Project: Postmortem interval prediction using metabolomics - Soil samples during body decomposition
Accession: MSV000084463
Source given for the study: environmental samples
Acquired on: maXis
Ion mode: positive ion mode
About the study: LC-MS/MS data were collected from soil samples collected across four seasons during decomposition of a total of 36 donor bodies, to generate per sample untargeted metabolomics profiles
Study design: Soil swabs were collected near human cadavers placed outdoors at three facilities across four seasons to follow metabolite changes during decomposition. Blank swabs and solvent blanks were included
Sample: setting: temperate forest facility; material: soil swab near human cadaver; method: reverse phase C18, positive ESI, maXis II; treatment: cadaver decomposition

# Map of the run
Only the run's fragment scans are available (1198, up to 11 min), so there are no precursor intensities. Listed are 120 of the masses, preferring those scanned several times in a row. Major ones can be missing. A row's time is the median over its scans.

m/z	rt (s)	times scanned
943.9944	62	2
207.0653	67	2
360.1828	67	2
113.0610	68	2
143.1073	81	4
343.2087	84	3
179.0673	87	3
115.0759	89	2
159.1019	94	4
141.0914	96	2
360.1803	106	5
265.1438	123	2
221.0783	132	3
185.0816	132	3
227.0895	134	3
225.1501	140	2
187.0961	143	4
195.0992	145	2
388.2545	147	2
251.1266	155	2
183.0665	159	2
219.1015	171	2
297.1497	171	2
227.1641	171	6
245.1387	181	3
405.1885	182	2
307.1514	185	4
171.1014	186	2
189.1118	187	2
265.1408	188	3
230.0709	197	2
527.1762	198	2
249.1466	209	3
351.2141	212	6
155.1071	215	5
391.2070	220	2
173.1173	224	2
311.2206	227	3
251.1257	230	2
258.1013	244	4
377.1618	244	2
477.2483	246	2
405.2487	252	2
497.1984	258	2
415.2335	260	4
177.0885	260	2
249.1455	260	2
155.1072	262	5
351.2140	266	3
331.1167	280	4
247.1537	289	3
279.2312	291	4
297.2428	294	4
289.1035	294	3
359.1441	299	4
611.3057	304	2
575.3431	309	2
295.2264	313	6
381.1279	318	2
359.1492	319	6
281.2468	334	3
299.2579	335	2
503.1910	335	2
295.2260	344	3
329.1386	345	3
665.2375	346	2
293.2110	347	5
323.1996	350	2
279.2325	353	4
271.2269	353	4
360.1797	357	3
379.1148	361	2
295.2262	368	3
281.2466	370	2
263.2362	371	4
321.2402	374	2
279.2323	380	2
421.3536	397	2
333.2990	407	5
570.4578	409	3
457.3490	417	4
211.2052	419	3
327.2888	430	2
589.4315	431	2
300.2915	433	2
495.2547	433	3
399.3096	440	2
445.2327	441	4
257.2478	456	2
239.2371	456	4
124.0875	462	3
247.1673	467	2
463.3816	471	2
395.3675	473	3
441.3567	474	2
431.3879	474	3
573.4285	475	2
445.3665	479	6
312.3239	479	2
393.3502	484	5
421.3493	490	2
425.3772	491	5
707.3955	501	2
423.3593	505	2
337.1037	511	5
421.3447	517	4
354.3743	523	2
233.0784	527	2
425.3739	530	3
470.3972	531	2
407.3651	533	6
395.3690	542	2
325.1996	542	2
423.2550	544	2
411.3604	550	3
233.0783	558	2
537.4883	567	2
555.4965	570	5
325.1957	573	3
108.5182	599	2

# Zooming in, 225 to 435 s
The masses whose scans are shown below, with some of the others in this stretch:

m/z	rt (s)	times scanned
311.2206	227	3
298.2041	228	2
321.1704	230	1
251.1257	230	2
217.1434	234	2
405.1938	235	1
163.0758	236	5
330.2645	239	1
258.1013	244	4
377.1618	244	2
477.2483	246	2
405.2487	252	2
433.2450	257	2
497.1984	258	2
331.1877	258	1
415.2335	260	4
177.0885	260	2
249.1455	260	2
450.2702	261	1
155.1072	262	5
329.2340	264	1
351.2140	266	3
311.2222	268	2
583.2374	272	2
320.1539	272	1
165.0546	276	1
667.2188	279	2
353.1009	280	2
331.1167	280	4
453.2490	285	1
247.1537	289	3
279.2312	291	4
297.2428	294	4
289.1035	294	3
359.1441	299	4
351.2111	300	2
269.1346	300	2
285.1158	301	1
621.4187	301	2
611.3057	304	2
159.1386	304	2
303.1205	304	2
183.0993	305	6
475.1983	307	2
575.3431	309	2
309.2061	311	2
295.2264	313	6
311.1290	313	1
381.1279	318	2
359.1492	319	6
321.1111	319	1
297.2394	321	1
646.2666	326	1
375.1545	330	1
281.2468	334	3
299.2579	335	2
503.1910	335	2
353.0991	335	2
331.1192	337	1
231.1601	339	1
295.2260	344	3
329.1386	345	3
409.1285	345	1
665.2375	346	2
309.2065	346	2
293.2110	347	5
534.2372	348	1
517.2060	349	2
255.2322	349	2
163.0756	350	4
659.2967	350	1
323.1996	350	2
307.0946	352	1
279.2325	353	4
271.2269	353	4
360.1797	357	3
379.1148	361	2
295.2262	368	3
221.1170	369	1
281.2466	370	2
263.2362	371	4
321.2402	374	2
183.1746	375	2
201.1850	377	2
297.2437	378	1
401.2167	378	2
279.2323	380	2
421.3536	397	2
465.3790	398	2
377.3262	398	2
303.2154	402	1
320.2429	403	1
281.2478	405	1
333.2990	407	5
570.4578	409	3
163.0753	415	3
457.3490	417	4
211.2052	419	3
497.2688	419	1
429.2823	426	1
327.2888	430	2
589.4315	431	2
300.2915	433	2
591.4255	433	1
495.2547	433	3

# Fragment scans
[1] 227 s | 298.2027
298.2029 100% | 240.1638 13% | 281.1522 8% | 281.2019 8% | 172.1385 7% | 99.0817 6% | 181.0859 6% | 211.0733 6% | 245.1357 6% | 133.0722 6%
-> No confident formula. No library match.

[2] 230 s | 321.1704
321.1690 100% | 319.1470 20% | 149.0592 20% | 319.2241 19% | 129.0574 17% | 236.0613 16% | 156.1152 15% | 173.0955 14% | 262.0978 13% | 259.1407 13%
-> Precursor loses C3H9N to 262.0978. No confident formula. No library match.

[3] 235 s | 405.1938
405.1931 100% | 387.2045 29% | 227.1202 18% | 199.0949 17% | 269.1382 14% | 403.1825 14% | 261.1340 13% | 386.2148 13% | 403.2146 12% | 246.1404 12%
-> No confident formula. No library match.

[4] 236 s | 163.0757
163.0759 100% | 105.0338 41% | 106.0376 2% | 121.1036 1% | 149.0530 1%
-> Ion formula C10H11O2+; adduct and structure open. Possibly formed in the source.
Peak formulas, by exact mass: 163.0759 C10H11O2+ (precursor); 105.0338 C7H5O+

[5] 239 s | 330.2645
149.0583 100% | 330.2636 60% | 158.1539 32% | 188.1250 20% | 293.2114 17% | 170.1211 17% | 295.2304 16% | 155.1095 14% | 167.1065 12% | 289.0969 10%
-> Ion formula probably C18H36NO4+. A better scan would help confirm this.
Peak formulas, by exact mass: 330.2636 C18H36NO4+ (precursor); 167.1065 C10H15O2+; 158.1539 C9H20NO+; 149.0583 C9H9O2+

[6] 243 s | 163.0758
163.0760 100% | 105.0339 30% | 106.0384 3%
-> Ion formula C10H11O2+; adduct and structure open. Possibly formed in the source.
Peak formulas, by exact mass: 163.0760 C10H11O2+ (precursor); 105.0339 C7H5O+

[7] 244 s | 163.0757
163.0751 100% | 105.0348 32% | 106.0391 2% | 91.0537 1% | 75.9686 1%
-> Ion formula C10H11O2+; adduct and structure open.
Peak formulas, by exact mass: 163.0751 C10H11O2+ (precursor); 105.0348 C7H5O+
Possible structures (probability): Allyl benzoate, C=CCOC(=O)c1ccccc1 as [M+H]+: 23%; Benzoylacetone, CC(=O)CC(=O)c1ccccc1 as [M+H]+: 11%; 3-hydroxypropyl benzoate, O=C(OCCCO)c1ccccc1 as [M+H-H2O]+: 6%; something else: 60%

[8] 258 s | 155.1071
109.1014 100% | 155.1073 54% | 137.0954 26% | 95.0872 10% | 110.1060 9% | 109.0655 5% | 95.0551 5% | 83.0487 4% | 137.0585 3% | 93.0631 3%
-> C9H15O2+; most likely C9H14O2 as [M+H]+. No structure assigned.
Peak formulas, by exact mass: 155.1073 C9H15O2+ (precursor); 137.0954 C9H13O+; 109.1014 C8H13+; 109.0655 C7H9O+; 95.0872 C7H11+
Possible structures for C9H14O2 [M+H]+ (probability): 2-nonen-4-olide, CCCCCC1C=CC(=O)O1: 43%; 2-butan-2-yl-2,3-dihydropyran-6-one, CCC(C)C1CC=CC(=O)O1: 5%; 2-butyl-3-methyl-2H-furan-5-one, CCCCC1OC(=O)C=C1C: 3%; something else: 49%

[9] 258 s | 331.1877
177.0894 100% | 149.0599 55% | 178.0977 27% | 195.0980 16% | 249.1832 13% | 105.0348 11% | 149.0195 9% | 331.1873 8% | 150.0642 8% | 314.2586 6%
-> Comes out with scan 8, and together they fit one molecule, C9H14O2, as [M+H]+ there and [2M+Na]+ here. The ion is then C18H28NaO4+.
Peak formulas, by exact mass: 331.1873 C18H28NaO4+ (precursor); 195.0980 C9H16NaO3+; 149.0599 C9H9O2+; 149.0195 C6H6NaO3+; 105.0348 C7H5O+

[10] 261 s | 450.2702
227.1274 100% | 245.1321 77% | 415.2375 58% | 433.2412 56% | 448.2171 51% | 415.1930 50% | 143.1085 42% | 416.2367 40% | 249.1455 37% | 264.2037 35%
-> Ion formula C21H40NO9+; adduct and structure open. A better scan would help confirm this.

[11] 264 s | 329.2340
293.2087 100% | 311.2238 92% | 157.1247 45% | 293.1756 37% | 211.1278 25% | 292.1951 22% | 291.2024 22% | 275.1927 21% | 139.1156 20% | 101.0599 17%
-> Ion formula probably C18H33O5+. A better scan would help confirm this. Some main peaks are unassigned, so the spectrum may be mixed.

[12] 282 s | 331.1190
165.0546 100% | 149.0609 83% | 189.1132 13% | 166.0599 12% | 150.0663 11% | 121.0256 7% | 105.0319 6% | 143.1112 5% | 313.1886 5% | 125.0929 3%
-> C18H19O6+; most likely C18H18O6 as [M+H]+. No structure assigned.
Peak formulas, by exact mass: 165.0546 C9H9O3+; 149.0609 C9H9O2+; 105.0319 C7H5O+
Possible structures for C18H18O6 [M+H]+ (probability): O=C(OCCOCCOC(=O)c1ccc(O)cc1)c1ccccc1 (in silico): 15%; O=C(OCCOCCOC(=O)c1ccccc1O)c1ccccc1 (in silico): 3%; something else: 82%

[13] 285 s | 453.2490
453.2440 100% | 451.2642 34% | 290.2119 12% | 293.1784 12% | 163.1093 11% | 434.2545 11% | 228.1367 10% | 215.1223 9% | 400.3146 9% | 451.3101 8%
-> No confident formula. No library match.

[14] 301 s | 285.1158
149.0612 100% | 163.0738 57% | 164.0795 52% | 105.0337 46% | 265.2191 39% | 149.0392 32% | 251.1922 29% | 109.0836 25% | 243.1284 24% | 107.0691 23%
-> Precursor loses C6H8O6 to 109.0836. Low-mass fragments fit 107.0691 C4H11O3+. No confident formula. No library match.

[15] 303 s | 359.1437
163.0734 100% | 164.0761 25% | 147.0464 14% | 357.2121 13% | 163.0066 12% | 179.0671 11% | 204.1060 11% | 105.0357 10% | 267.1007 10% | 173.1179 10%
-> Ion formula probably C20H23O6+. A better scan would help confirm this.
Peak formulas, by exact mass: 267.1007 C17H15O3+; 173.1179 C9H17O3+; 163.0734 C10H11O2+

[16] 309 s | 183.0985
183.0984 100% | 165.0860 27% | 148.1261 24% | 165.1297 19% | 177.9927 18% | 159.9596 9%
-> Ion formula probably C6H11N6O+. A better scan would help confirm this.

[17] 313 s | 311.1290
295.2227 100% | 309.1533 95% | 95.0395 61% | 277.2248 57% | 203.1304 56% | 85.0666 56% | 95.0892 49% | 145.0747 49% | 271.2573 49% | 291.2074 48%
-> Low-mass fragments fit 85.0666 C5H9O+. No confident formula. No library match.

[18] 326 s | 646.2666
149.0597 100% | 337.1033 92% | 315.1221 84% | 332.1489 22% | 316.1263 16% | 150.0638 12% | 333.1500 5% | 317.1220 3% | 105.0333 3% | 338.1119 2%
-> [2M+NH4]+ of C18H18O5; best candidate, uncertain: Diethylene glycol dibenzoate, O=C(OCCOCCOC(=O)c1ccccc1)c1ccccc1. Another ion of the same compound would help confirm this.
Peak formulas, by exact mass: 332.1489 C18H22NO5+; 315.1221 C18H19O5+; 149.0597 C9H9O2+

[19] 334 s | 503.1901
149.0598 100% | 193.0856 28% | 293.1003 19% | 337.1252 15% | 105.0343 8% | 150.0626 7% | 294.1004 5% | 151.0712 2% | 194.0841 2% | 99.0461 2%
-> C26H31O10+; most likely C26H30O10 as [M+H]+. No structure assigned. Likely class: Benzene and substituted derivatives.
Peak formulas, by exact mass: 293.1003 C15H17O6+; 193.0856 C11H13O3+; 149.0598 C9H9O2+; 105.0343 C7H5O+
Possible structures for C26H30O10 [M+H]+ (probability): O=C(CCC(=O)OCCOCCOC(=O)c1ccccc1)OCCOCCOC(=O)c1ccccc1 (in silico): 22%; something else: 78%

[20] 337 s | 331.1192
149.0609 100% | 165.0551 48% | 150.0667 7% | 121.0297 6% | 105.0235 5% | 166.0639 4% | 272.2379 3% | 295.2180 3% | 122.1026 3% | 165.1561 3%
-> C18H19O6+; most likely C18H18O6 as [M+H]+. No structure assigned.
Peak formulas, by exact mass: 165.0551 C9H9O3+; 149.0609 C9H9O2+; 121.0297 C7H5O2+
Possible structures for C18H18O6 [M+H]+ (probability): O=C(OCCOCCOC(=O)c1ccc(O)cc1)c1ccccc1 (in silico): 17%; O=C(OCCOCCOC(=O)c1ccccc1O)c1ccccc1 (in silico): 6%; something else: 77%

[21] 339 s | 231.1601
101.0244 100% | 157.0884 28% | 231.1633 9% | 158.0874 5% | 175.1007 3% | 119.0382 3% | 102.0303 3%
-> [M+H]+ of C12H22O4, probably Dibutyl succinate, CCCCOC(=O)CCC(=O)OCCCC. Likely class: Fatty Acyls.
Peak formulas, by exact mass: 101.0244 C4H5O3+
Possible structures for C12H22O4 [M+H]+ (probability): Dibutyl succinate, CCCCOC(=O)CCC(=O)OCCCC: 82%; something else: 18%

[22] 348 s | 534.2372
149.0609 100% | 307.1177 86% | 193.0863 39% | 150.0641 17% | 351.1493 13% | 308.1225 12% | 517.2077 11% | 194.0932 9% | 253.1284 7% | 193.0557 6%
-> C27H36NO10+; most likely C27H32O10 as [M+NH4]+. No structure assigned. Likely class: Benzene and substituted derivatives.
Peak formulas, by exact mass: 517.2077 C27H33O10+; 307.1177 C16H19O6+; 253.1284 C10H21O7+; 193.0863 C11H13O3+; 149.0609 C9H9O2+
Possible structures for C27H32O10 [M+NH4]+ (probability): O=C(CCCC(=O)OCCOCCOC(=O)c1ccccc1)OCCOCCOC(=O)c1ccccc1 (in silico): 20%; something else: 80%

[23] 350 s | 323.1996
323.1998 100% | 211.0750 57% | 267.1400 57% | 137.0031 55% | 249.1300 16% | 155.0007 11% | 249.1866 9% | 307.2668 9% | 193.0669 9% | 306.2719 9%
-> Ion formula probably C15H32O5P+. A better scan would help confirm this.

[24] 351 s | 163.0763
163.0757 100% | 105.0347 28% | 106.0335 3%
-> Ion formula C10H11O2+; adduct and structure open.
Peak formulas, by exact mass: 163.0757 C10H11O2+ (precursor); 105.0347 C7H5O+
Possible structures (probability): Allyl benzoate, C=CCOC(=O)c1ccccc1 as [M+H]+: 21%; Benzoylacetone, CC(=O)CC(=O)c1ccccc1 as [M+H]+: 11%; 3-hydroxypropyl benzoate, O=C(OCCCO)c1ccccc1 as [M+H-H2O]+: 6%; something else: 62%

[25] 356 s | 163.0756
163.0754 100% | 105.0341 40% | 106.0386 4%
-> Ion formula C10H11O2+; adduct and structure open. Possibly formed in the source.
Peak formulas, by exact mass: 163.0754 C10H11O2+ (precursor); 105.0341 C7H5O+

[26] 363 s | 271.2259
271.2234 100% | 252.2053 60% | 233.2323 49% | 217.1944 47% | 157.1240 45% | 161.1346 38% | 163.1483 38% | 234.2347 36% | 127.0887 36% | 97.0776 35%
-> Ion formula probably C16H31O3+. A better scan would help confirm this. Some main peaks are unassigned, so the spectrum may be mixed.

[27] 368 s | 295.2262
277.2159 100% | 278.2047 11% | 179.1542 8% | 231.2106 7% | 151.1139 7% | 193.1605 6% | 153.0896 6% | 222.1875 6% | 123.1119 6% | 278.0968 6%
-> Ion formula C18H31O3+; adduct and structure open. Likely class: Fatty Acyls.
Peak formulas, by exact mass: 277.2159 C18H29O2+; 231.2106 C17H27+; 193.1605 C13H21O+; 153.0896 C9H13O2+

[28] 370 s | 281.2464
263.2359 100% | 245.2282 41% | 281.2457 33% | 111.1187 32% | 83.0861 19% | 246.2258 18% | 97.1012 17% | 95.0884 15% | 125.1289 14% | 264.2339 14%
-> Ion formula C18H33O2+; adduct and structure open. Likely class: Fatty Acyls.
Peak formulas, by exact mass: 281.2457 C18H33O2+ (precursor); 263.2359 C18H31O+; 245.2282 C18H29+; 111.1187 C8H15+; 97.1012 C7H13+; 83.0861 C6H11+

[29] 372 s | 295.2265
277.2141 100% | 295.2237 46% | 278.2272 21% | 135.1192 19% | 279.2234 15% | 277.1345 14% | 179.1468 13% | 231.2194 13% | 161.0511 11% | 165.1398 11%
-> Ion formula C18H31O3+; adduct and structure open.
Peak formulas, by exact mass: 295.2237 C18H31O3+ (precursor); 277.2141 C18H29O2+

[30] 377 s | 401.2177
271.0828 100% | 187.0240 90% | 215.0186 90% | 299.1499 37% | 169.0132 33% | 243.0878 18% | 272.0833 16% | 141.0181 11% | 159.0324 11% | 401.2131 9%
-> C20H33O8+; most likely C20H32O8 as [M+H]+. No structure assigned.
Peak formulas, by exact mass: 401.2131 C20H33O8+ (precursor); 299.1499 C15H23O6+; 271.0828 C12H15O7+; 243.0878 C11H15O6+; 215.0186 C8H7O7+; 187.0240 C7H7O6+; 169.0132 C7H5O5+; 141.0181 C6H5O4+

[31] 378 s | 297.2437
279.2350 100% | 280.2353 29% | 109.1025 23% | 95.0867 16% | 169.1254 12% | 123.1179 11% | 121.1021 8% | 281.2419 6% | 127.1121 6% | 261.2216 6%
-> Ion formula C18H33O3+; adduct and structure open.
Peak formulas, by exact mass: 279.2350 C18H31O2+; 261.2216 C18H29O+; 127.1121 C8H15O+; 123.1179 C9H15+; 121.1021 C9H13+; 109.1025 C8H13+; 95.0867 C7H11+

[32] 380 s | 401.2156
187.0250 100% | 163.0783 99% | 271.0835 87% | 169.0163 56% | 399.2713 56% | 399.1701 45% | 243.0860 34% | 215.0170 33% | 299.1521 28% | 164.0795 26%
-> Ion formula C20H33O8+; adduct and structure open. A better scan would help confirm this. Some main peaks are unassigned, so the spectrum may be mixed.

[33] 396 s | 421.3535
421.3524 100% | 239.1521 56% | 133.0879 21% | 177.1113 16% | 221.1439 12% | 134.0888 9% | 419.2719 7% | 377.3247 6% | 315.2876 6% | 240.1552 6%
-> Ion formula C23H49O6+; adduct and structure open. A better scan would help confirm this.

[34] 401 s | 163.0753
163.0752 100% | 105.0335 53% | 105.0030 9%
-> Ion formula C10H11O2+; adduct and structure open. Possibly formed in the source.
Peak formulas, by exact mass: 163.0752 C10H11O2+ (precursor); 105.0335 C7H5O+

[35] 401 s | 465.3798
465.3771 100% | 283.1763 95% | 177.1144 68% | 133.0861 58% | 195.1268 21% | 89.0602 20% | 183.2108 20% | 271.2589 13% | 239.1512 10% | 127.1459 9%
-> C25H53O7+; most likely C25H52O7 as [M+H]+. No structure assigned.
Peak formulas, by exact mass: 465.3771 C25H53O7+ (precursor); 283.1763 C12H27O7+; 239.1512 C10H23O6+; 183.2108 C13H27+
Possible structures for C25H52O7 [M+H]+ (probability): CCCCCCCCCCCCCOCCOCCOCCOCCOCCOCCO: 34%; CC(C)CCCCCCCCCCOCCOCCOCCOCCOCCOCCO: 13%; something else: 53%

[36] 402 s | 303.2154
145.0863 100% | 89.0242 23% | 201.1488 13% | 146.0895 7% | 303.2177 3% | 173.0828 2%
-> [M+H]+ of C16H30O5, probably dibutyl 2-butoxybutanedioate, CCCCOC(=O)CC(OCCCC)C(=O)OCCCC.
Peak formulas, by exact mass: 303.2177 C16H31O5+ (precursor); 201.1488 C11H21O3+; 145.0863 C7H13O3+; 89.0242 C3H5O3+
Possible structures for C16H30O5 [M+H]+ (probability): dibutyl 2-butoxybutanedioate, CCCCOC(=O)CC(OCCCC)C(=O)OCCCC: 72%; bis(2-methylpropyl) 2-(2-methylpropoxy)butanedioate, CC(C)COC(=O)CC(OCC(C)C)C(=O)OCC(C)C: 3%; something else: 25%

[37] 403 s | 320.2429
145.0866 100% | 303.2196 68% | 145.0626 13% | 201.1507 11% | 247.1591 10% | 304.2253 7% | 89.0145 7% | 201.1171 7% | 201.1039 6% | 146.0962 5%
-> Appears at about the same time as scan 36, and together they fit one molecule, C16H30O5, as [M+H]+ there and [M+NH4]+ here. The ion is then C16H34NO5+.
Peak formulas, by exact mass: 303.2196 C16H31O5+; 145.0866 C7H13O3+

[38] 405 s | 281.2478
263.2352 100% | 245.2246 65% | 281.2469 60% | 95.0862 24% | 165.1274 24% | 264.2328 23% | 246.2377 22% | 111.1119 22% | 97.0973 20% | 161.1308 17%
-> Ion formula C18H33O2+; adduct and structure open.
Peak formulas, by exact mass: 281.2469 C18H33O2+ (precursor); 263.2352 C18H31O+; 245.2246 C18H29+; 165.1274 C11H17O+; 95.0862 C7H11+

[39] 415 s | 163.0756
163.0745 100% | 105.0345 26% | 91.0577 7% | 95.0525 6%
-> Ion formula C10H11O2+; adduct and structure open.
Peak formulas, by exact mass: 163.0745 C10H11O2+ (precursor); 105.0345 C7H5O+
Possible structures (probability): Allyl benzoate, C=CCOC(=O)c1ccccc1 as [M+H]+: 29%; Benzoylacetone, CC(=O)CC(=O)c1ccccc1 as [M+H]+: 24%; 3-hydroxypropyl benzoate, O=C(OCCCO)c1ccccc1 as [M+H-H2O]+: 4%; cyclopropyl benzoate, O=C(OC1CC1)c1ccccc1 as [M+H]+: 3%; something else: 40%

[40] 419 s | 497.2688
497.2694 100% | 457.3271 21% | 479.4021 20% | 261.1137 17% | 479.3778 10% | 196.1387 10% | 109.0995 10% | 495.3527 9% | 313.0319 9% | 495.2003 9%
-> Ion formula probably C24H42NaO9+. Another ion of the same compound would help confirm this.

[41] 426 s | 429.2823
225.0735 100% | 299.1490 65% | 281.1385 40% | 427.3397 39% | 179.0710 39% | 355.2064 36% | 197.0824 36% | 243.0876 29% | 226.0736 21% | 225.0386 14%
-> C23H41O7+; most likely C23H40O7 as [M+H]+. No structure assigned.
Peak formulas, by exact mass: 299.1490 C15H23O6+; 243.0876 C11H15O6+; 225.0735 C11H13O5+; 197.0824 C10H13O4+; 179.0710 C10H11O3+

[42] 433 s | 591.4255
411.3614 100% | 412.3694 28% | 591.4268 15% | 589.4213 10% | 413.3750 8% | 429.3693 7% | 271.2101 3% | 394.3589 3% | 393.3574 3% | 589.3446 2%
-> C35H59O7+; most likely C35H58O7 as [M+H]+. No structure assigned.
Peak formulas, by exact mass: 591.4268 C35H59O7+ (precursor); 429.3693 C29H49O2+; 411.3614 C29H47O+
Possible structures for C35H58O7 [M+H]+ (probability): CCC(CCC(C)C1CCC2C3C(=O)C=C4CC(OC5OC(CO)C(O)C(O)C5O)CCC4(C)C3CCC12C)C(C)C: 47%; something else: 53%

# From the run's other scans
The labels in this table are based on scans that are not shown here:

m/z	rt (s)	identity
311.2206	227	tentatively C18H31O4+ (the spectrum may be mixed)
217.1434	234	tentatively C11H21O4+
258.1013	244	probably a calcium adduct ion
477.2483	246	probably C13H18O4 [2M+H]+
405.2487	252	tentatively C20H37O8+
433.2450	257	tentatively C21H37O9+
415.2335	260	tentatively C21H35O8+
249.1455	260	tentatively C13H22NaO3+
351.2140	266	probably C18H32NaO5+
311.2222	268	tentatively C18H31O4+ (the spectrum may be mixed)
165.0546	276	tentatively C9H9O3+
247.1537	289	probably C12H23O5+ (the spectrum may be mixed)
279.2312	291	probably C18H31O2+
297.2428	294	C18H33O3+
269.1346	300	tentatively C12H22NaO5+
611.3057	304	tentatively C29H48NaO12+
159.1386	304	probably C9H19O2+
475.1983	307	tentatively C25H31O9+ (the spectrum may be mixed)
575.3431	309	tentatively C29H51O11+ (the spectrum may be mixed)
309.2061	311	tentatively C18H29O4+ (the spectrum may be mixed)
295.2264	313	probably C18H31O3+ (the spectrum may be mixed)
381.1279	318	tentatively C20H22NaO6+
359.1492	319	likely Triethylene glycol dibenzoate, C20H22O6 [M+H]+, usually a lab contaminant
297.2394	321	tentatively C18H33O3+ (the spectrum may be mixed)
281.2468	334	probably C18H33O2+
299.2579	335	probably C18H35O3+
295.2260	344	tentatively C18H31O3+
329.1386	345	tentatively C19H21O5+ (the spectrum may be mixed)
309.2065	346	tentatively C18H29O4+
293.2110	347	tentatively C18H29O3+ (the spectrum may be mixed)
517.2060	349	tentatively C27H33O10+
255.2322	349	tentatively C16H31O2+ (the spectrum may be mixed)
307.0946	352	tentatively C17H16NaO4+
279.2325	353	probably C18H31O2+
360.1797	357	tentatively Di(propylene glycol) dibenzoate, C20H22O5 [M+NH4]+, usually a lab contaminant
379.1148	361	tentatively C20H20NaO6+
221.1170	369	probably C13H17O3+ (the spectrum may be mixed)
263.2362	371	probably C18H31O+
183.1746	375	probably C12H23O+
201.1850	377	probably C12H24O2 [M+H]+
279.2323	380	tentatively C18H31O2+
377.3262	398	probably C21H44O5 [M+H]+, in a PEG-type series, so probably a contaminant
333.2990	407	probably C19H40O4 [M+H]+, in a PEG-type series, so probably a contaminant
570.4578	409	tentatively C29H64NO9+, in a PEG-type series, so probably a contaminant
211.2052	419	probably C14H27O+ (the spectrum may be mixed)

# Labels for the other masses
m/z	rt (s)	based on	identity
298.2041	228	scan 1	unknown
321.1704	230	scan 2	unknown
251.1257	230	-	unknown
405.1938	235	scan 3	unknown
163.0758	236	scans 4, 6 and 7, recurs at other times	C10H11O2+ (perhaps background, or a peak's tail)
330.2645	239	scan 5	tentatively C18H36NO4+
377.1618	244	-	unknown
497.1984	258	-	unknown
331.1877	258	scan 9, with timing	probably [2M+Na]+ of the molecule that gives 155.1072 (C9H14O2)
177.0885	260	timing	probably [M+Na]+ of the molecule that gives 155.1072 (C9H14O2)
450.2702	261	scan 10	probably C21H40NO9+
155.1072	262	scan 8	probably C9H14O2 [M+H]+
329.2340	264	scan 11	tentatively C18H33O5+ (the spectrum may be mixed)
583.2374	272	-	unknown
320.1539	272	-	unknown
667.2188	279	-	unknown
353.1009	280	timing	probably [M+Na]+ of the molecule that gives 331.1167 (C18H18O6)
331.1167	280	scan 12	probably C18H18O6 [M+H]+
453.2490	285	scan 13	unknown
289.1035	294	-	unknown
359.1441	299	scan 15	tentatively C20H23O6+
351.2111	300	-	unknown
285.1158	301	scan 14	unknown
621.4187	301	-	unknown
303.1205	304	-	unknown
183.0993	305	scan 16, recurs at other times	tentatively C6H11N6O+ (perhaps background, or a peak's tail)
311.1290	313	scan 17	unknown
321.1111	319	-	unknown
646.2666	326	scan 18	tentatively Diethylene glycol dibenzoate, C18H18O5 [2M+NH4]+, usually a lab contaminant
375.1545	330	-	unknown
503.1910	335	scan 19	probably C26H30O10 [M+H]+
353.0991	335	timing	probably [M+Na]+ of the molecule that gives 331.1192 (C18H18O6)
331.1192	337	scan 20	probably C18H18O6 [M+H]+
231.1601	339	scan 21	likely Dibutyl succinate, C12H22O4 [M+H]+, usually a lab contaminant
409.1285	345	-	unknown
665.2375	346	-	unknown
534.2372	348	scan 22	probably C27H32O10 [M+NH4]+
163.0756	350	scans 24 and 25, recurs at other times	C10H11O2+ (perhaps background, or a peak's tail)
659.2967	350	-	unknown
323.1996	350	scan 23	tentatively C15H32O5P+
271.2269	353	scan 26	tentatively C16H31O3+ (the spectrum may be mixed)
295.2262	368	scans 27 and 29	C18H31O3+
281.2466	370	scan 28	C18H33O2+
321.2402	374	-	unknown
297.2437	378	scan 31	C18H33O3+
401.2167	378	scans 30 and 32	probably C20H32O8 [M+H]+
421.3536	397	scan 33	probably C23H49O6+, in a PEG-type series, so probably a contaminant
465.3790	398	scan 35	probably C25H52O7 [M+H]+, in a PEG-type series, so probably a contaminant
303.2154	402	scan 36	likely dibutyl 2-butoxybutanedioate, C16H30O5 [M+H]+, usually a lab contaminant
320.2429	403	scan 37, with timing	probably [M+NH4]+ of the molecule that gives 303.2154 (likely dibutyl 2-butoxybutanedioate), usually a lab contaminant
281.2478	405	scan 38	C18H33O2+
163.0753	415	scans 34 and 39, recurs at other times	C10H11O2+ (perhaps background, or a peak's tail)
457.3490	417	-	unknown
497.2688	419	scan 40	tentatively C24H42NaO9+
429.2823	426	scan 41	probably C23H40O7 [M+H]+
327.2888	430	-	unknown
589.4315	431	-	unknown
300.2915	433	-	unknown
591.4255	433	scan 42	probably C35H58O7 [M+H]+
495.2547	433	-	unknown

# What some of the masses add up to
- At 262 s, 3 masses probably come from one molecule, C9H14O2: 155.1072 [M+H]+, 177.0885 [M+Na]+ and 331.1877 [2M+Na]+.
- At 280 s, 2 masses probably come from one molecule, C18H18O6: 331.1167 [M+H]+ and 353.1009 [M+Na]+.
- At 337 s, 2 masses probably come from one molecule, C18H18O6: 331.1192 [M+H]+ and 353.0991 [M+Na]+.
- At 402 s, 2 masses probably come from one molecule, likely dibutyl 2-butoxybutanedioate (C16H30O5), usually a lab contaminant: 303.2154 [M+H]+ and 320.2429 [M+NH4]+.